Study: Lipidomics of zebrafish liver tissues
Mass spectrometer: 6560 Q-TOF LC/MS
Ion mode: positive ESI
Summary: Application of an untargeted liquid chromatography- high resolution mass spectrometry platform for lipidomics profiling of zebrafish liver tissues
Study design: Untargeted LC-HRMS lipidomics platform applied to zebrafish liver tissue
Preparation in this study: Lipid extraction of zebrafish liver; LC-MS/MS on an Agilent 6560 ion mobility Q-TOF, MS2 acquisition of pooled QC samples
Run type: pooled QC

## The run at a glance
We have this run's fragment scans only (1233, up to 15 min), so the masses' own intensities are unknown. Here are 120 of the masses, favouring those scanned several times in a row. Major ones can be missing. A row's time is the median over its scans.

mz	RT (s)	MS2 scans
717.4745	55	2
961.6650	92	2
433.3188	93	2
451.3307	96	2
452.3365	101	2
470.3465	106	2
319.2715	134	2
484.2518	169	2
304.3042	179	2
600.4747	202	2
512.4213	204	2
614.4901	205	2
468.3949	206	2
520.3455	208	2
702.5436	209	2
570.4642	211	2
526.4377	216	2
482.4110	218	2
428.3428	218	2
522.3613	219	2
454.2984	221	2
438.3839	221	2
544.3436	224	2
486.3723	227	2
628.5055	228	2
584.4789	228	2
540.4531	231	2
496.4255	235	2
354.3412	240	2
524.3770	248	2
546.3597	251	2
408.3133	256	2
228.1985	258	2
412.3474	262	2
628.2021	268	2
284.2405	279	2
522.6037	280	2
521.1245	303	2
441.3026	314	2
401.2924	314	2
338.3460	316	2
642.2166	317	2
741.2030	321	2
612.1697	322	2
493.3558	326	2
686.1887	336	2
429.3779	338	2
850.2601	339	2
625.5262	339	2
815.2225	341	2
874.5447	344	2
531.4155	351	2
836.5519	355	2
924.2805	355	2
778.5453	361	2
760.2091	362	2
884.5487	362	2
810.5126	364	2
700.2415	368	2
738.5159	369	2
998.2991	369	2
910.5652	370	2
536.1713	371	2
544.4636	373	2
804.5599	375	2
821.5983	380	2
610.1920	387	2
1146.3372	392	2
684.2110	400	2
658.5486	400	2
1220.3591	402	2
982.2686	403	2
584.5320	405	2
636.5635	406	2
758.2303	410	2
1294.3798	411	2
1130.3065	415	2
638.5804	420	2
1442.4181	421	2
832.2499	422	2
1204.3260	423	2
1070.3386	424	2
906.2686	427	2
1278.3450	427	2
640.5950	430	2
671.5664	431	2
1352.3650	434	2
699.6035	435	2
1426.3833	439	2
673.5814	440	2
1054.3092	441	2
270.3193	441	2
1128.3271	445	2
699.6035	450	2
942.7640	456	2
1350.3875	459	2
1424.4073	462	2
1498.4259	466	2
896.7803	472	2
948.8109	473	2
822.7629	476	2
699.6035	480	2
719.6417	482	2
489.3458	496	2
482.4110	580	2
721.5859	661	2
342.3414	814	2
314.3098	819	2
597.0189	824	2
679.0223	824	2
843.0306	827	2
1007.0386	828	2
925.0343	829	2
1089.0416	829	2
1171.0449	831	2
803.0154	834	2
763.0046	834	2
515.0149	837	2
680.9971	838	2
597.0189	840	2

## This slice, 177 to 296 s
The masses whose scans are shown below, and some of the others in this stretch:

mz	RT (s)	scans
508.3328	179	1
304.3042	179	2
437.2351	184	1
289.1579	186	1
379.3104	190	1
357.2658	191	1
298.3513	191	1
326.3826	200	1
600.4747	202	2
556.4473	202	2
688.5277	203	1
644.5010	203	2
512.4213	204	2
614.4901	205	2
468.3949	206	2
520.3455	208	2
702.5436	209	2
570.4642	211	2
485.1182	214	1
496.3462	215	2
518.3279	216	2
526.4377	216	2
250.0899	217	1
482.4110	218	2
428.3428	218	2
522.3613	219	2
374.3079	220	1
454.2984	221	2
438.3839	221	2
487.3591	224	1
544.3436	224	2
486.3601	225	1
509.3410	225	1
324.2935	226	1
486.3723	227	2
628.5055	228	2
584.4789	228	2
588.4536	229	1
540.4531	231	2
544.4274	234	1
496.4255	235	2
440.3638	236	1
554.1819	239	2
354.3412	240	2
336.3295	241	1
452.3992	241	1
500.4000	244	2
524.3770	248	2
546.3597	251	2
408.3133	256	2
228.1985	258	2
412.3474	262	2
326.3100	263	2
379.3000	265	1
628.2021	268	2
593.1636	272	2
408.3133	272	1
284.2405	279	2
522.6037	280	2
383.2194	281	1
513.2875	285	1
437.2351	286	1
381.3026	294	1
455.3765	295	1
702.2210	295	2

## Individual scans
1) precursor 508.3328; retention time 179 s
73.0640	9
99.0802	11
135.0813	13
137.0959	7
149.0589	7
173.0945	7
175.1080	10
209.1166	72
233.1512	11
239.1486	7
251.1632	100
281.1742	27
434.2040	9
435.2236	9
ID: Ion C28H46NO7+, likely [M+NH4]+ of C28H42O7; structure open.
Assigned peaks:
  73.0640 C4H9O+
  99.0802 C6H11O+
  135.0813 C9H11O+
  137.0959 C9H13O+
  149.0589 C9H9O2+
  209.1166 C12H17O3+
  239.1486 C10H23O6+
  251.1632 C15H23O3+
  281.1742 C16H25O4+

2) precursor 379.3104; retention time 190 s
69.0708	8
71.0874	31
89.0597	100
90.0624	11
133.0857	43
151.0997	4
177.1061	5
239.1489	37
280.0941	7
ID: Tentatively 2-[2-[2-[2-(2-decoxyethoxy)ethoxy]ethoxy]ethoxy]ethanol, CCCCCCCCCCOCCOCCOCCOCCOCCO or a related isomer (C20H42O6, [M+H]+). Class: Organooxygen compounds.
Assigned peaks:
  69.0708 C5H9+
  89.0597 C4H9O2+
  133.0857 C6H13O3+
  239.1489 C10H23O6+

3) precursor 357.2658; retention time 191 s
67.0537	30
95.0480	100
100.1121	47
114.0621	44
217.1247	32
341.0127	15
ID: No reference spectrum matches. Formula: undetermined. By mass alone: 100.1121 C6H14N+, 67.0537 C5H7+.

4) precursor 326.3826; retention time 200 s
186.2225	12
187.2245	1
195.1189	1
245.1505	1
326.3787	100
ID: [M]+ of C22H48N; probably Didecyl-dimethylammonium, CCCCCCCCCC[N+](C)(C)CCCCCCCCCC or a near isomer.
Assigned peaks:
  186.2225 C12H28N+
  326.3787 C22H48N+ precursor

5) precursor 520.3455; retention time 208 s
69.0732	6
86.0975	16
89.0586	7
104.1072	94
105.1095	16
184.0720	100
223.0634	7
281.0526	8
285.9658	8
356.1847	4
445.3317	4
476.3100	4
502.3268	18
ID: Level 3: LPC 18:2 | C26H50NO7P | [M+H]+.
Assigned peaks:
  104.1072 C5H14NO+
  184.0720 C5H15NO4P+
  502.3268 C26H49NO6P+ loss of H2O

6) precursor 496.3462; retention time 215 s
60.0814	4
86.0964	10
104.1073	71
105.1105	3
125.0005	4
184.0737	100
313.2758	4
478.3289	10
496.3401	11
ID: LPC 16:0, C24H50NO7P, [M+H]+; lysophosphatidylcholine by its class-specific fragments. Branching and the place of the chain on the backbone are not determined.
Assigned peaks:
  86.0964 C5H12N+
  104.1073 C5H14NO+
  184.0737 C5H15NO4P+
  478.3289 C24H49NO6P+ loss of H2O
  496.3401 C24H51NO7P+ precursor

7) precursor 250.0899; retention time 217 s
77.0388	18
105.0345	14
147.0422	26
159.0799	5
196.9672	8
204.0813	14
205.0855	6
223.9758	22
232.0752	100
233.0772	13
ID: Tentatively 2-Cyano-3,3-diphenylacrylic acid, N#CC(C(=O)O)=C(c1ccccc1)c1ccccc1 (C16H11NO2, [M+H]+). This scan alone may not settle the call.
Chance of each structure for C16H11NO2 [M+H]+:
  2-Cyano-3,3-diphenylacrylic acid, N#CC(C(=O)O)=C(c1ccccc1)c1ccccc1 (0.52)
  not listed (0.48)
Assigned peaks:
  77.0388 C6H5+
  204.0813 C15H10N+ loss of CH2O2
  232.0752 C16H10NO+ loss of H2O

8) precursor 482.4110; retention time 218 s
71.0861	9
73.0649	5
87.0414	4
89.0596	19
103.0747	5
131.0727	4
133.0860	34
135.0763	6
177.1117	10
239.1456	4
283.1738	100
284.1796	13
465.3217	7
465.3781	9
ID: Ion C25H56NO7+, likely [M+NH4]+ of C25H52O7; structure open.
Chance of each structure for C25H52O7 [M+NH4]+:
  CCCCCCCCCCCCCOCCOCCOCCOCCOCCOCCO (0.19)
  CCCCCCCCCCCC(C)OCCOCCOCCOCCOCCOCCO (in silico) (0.10)
  not listed (0.71)
Assigned peaks:
  71.0861 C5H11+
  73.0649 C4H9O+
  103.0747 C5H11O2+
  283.1738 C12H27O7+
  465.3781 C25H53O7+ loss of NH3

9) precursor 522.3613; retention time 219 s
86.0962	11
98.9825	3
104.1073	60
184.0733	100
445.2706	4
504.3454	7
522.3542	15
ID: Fragments are those of a lysophosphatidylcholine. Mass fits LPC 18:1, C26H52NO7P, as [M+H]+.
Assigned peaks:
  86.0962 C5H12N+
  104.1073 C5H14NO+
  184.0733 C5H15NO4P+
  504.3454 C26H51NO6P+ loss of H2O
  522.3542 C26H53NO7P+ precursor

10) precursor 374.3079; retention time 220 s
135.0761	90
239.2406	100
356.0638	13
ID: Ion formula probably C22H41NNaO2+. Another ion of the same compound would help confirm this.

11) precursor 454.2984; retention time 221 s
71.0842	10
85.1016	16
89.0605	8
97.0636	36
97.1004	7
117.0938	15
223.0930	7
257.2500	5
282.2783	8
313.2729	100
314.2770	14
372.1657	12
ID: Level 3: LPE 16:0 | C21H44NO7P | [M+H]+. The spectrum gives chain length, not branching or attachment site.
Assigned peaks:
  85.1016 C6H13+
  89.0605 C4H9O2+
  97.0636 C6H9O+
  97.1004 C7H13+
  282.2783 C18H36NO+
  313.2729 C19H37O3+

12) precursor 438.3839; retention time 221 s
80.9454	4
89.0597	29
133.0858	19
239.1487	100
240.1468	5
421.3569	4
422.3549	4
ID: Ion C23H52NO6+, likely [M+NH4]+ of C23H48O6; structure open. Class: Organooxygen compounds.
Chance of each structure for C23H48O6 [M+NH4]+:
  2-[2-[2-[2-(2-tridecoxyethoxy)ethoxy]ethoxy]ethoxy]ethanol, CCCCCCCCCCCCCOCCOCCOCCOCCOCCO (0.13)
  CCCCCCCCCCCC(C)OCCOCCOCCOCCOCCO (in silico) (0.08)
  CCCCCCCC(CCCCC)OCCOCCOCCOCCOCCO (0.03)
  not listed (0.76)
Assigned peaks:
  239.1487 C10H23O6+

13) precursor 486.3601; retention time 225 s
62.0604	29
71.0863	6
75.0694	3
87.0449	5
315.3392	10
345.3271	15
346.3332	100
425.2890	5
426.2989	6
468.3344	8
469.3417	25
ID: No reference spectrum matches. Formula: undetermined. By mass alone: 71.0863 C5H11+, 62.0604 C2H8NO+.

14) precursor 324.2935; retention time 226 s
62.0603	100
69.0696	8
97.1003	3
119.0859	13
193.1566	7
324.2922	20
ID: Level 3: NAE 18:2 | C20H37NO2 | [M+H]+.
Assigned peaks:
  62.0603 C2H8NO+
  69.0696 C5H9+
  119.0859 C9H11+
  324.2922 C20H38NO2+ precursor

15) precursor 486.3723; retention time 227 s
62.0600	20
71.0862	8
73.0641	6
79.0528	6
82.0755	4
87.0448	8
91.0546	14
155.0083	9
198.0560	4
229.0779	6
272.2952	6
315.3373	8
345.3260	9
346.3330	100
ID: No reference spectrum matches. Candidate ion formulas, none certain: C29H48N3O3+, score 0.80. The first would be C29H47N3O3 as [M+H]+. If C29H48N3O3+: assigned ions: 345.3260 C23H41N2+, 315.3373 C19H43N2O+, 272.2952 C17H38NO+, 91.0546 C7H7+, 87.0448 C4H7O2+, 73.0641 C4H9O+, 71.0862 C5H11+, 62.0600 C2H8NO+.

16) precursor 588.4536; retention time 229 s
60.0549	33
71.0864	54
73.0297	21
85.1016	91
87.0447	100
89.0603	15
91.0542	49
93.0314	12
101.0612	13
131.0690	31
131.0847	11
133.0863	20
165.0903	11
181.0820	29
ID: Ion formula probably C32H62NO8+.
Assigned peaks:
  71.0864 C5H11+
  85.1016 C6H13+
  87.0447 C4H7O2+
  91.0542 C7H7+
  131.0690 C6H11O3+
  131.0847 C10H11+
  165.0903 C10H13O2+

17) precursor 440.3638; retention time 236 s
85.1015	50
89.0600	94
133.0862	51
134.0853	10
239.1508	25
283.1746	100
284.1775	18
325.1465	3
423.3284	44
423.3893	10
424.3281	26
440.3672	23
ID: Composition C22H50NO7+; not identified further.
Assigned peaks:
  85.1015 C6H13+
  89.0600 C4H9O2+
  133.0862 C6H13O3+
  283.1746 C12H27O7+
  423.3284 C22H47O7+ loss of NH3
  424.3281 C21H46NO7+ loss of CH4

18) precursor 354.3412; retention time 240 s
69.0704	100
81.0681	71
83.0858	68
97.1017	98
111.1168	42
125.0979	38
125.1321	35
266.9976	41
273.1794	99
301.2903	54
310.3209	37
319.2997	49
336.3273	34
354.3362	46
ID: Ion formula probably C22H44NO2+.
Assigned peaks:
  69.0704 C5H9+
  83.0858 C6H11+
  97.1017 C7H13+
  111.1168 C8H15+
  125.1321 C9H17+
  301.2903 C22H37+ loss of 2 H2O + NH3
  319.2997 C22H39O+ loss of H2O + NH3
  336.3273 C22H42NO+ loss of H2O
  354.3362 C22H44NO2+ precursor

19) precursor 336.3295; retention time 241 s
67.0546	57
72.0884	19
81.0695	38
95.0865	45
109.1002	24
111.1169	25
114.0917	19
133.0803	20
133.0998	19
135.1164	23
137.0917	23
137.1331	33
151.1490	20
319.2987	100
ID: Composition C22H42NO+; not identified further.
Assigned peaks:
  67.0546 C5H7+
  81.0695 C6H9+
  109.1002 C8H13+
  111.1169 C8H15+
  114.0917 C6H12NO+
  135.1164 C10H15+
  137.1331 C10H17+
  151.1490 C11H19+
  319.2987 C22H39O+ loss of NH3

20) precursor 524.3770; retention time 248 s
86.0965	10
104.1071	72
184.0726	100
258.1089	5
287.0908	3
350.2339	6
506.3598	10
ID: LPC 18:0, C26H54NO7P, [M+H]+; lysophosphatidylcholine by its class-specific fragments. The spectrum gives chain length, not branching or attachment site.
Assigned peaks:
  86.0965 C5H12N+
  104.1071 C5H14NO+
  184.0726 C5H15NO4P+
  258.1089 C8H21NO6P+
  506.3598 C26H53NO6P+ loss of H2O

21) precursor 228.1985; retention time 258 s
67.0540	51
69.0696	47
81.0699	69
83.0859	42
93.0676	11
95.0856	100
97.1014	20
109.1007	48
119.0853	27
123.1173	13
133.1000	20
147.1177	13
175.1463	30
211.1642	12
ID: Ion C13H26NO2+, likely [M+H]+ of C13H25NO2; structure open.
Assigned peaks:
  67.0540 C5H7+
  69.0696 C5H9+
  81.0699 C6H9+
  83.0859 C6H11+
  95.0856 C7H11+
  97.1014 C7H13+
  109.1007 C8H13+
  119.0853 C9H11+
  123.1173 C9H15+
  133.1000 C10H13+
  147.1177 C11H15+

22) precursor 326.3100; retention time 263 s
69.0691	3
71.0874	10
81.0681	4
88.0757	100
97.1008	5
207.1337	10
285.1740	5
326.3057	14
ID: Composition C20H40NO2+; not identified further.
Chance of each structure for C20H39NO2 [M+H]+:
  1-morpholin-4-ylhexadecan-1-one, CCCCCCCCCCCCCCCC(=O)N1CCOCC1 (0.10)
  not listed (0.90)
Assigned peaks:
  88.0757 C4H10NO+
  97.1008 C7H13+
  326.3057 C20H40NO2+ precursor

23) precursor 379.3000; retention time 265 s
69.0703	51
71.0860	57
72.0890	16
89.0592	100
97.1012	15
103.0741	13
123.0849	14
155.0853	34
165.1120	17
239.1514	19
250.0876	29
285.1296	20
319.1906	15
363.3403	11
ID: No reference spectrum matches. Candidate ion formulas, none certain: C20H44O4P+, score 0.18. By mass alone: 155.0853 C12H11+, 97.1012 C7H13+, 89.0592 C4H9O2+, 71.0860 C5H11+, 69.0703 C5H9+. Commonly read as 89.0592 (polyethylene glycol unit), though other structures fit.

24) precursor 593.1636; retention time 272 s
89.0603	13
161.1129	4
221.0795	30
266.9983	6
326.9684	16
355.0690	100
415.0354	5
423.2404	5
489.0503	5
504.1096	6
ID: Reads as siloxane background ion. This scan alone may not settle the call.

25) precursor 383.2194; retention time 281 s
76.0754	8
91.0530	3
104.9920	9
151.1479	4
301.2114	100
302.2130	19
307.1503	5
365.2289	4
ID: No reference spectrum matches. Candidate ion formulas, none certain: C19H31N2O6+, score 0.22. By mass alone: 76.0754 C3H10NO+.

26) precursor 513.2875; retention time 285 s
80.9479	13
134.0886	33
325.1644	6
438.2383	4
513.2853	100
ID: Ion formula probably C28H42NaO7+. Another ion of the same compound would help confirm this.

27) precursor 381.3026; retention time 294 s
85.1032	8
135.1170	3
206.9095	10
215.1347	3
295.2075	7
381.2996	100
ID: Ion formula probably C21H42NaO4+. Another ion of the same compound would help confirm this.

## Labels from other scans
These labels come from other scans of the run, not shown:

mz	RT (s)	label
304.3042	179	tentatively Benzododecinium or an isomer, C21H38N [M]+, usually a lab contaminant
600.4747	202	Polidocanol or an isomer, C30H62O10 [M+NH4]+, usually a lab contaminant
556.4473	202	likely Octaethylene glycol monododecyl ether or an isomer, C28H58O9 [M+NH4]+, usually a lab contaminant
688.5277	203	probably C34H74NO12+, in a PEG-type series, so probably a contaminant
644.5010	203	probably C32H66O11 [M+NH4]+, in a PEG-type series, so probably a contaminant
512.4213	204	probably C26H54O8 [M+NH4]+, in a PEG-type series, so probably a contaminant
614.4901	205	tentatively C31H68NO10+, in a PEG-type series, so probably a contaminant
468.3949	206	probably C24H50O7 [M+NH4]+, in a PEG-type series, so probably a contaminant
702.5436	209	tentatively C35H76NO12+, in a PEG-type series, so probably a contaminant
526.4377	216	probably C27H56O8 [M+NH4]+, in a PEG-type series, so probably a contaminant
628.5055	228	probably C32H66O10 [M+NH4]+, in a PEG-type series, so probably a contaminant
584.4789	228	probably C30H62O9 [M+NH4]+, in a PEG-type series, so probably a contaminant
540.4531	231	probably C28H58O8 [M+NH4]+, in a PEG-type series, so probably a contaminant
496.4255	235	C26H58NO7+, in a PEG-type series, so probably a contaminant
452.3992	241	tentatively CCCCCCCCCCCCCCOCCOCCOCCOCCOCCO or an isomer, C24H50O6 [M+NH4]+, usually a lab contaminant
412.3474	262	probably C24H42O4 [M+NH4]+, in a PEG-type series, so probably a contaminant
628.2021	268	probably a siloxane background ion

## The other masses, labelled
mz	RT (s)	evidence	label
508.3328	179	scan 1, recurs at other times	probably C28H42O7 [M+NH4]+ (perhaps background, or a peak's tail)
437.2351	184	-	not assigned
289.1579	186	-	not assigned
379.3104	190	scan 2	tentatively 2-[2-[2-[2-(2-decoxyethoxy)ethoxy]ethoxy]ethoxy]ethanol or an isomer, C20H42O6 [M+H]+, usually a lab contaminant
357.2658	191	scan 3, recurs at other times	not assigned (perhaps background, or a peak's tail)
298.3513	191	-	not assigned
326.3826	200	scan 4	likely Didecyl-dimethylammonium or an isomer, C22H48N [M]+, usually a lab contaminant
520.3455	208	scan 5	LPC 18:2, C26H50NO7P [M+H]+
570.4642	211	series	probably an ethoxylated polymer, one of a series with steps of C2H4O
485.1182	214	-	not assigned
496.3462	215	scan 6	LPC 16:0, C24H50NO7P [M+H]+
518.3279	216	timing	probably [M+Na]+ of the molecule that gives 496.3462 (LPC 16:0)
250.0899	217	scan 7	tentatively 2-Cyano-3,3-diphenylacrylic acid, C16H11NO2 [M+H]+
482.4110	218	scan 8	probably C25H52O7 [M+NH4]+, in a PEG-type series, so probably a contaminant
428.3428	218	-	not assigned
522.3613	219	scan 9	LPC 18:1, C26H52NO7P [M+H]+
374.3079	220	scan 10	tentatively C22H41NNaO2+
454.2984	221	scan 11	LPE 16:0, C21H44NO7P [M+H]+
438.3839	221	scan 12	probably C23H48O6 [M+NH4]+, in a PEG-type series, so probably a contaminant
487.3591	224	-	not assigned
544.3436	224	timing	probably [M+Na]+ of the molecule that gives 522.3613 (LPC 18:1)
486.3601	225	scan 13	not assigned
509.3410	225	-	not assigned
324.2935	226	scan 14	NAE 18:2, C20H37NO2 [M+H]+
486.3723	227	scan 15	not assigned
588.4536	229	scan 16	tentatively C32H62NO8+, in a PEG-type series, so probably a contaminant
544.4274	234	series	probably an ethoxylated polymer, one of a series with steps of C2H4O
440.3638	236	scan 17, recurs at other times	C22H50NO7+ (perhaps background, or a peak's tail)
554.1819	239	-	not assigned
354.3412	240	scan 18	tentatively C22H44NO2+
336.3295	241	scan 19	C22H42NO+
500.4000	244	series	probably an ethoxylated polymer, one of a series with steps of C2H4O
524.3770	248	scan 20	LPC 18:0, C26H54NO7P [M+H]+
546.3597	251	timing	probably [M+Na]+ of the molecule that gives 524.3770 (LPC 18:0)
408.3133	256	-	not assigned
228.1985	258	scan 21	probably C13H25NO2 [M+H]+
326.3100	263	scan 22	C20H40NO2+
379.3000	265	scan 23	not assigned
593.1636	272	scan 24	probably a siloxane background ion
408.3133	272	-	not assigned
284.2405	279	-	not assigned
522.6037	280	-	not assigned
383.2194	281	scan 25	not assigned
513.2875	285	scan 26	tentatively C28H42NaO7+
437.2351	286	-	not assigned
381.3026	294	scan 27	tentatively C21H42NaO4+
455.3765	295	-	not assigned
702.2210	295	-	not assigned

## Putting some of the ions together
- At 215 s, 2 masses probably come from one molecule, LPC 16:0 (C24H50NO7P): 496.3462 [M+H]+ and 518.3279 [M+Na]+.
- At 219 s, 2 masses probably come from one molecule, LPC 18:1 (C26H52NO7P): 522.3613 [M+H]+ and 544.3436 [M+Na]+.
- At 248 s, 2 masses probably come from one molecule, LPC 18:0 (C26H54NO7P): 524.3770 [M+H]+ and 546.3597 [M+Na]+.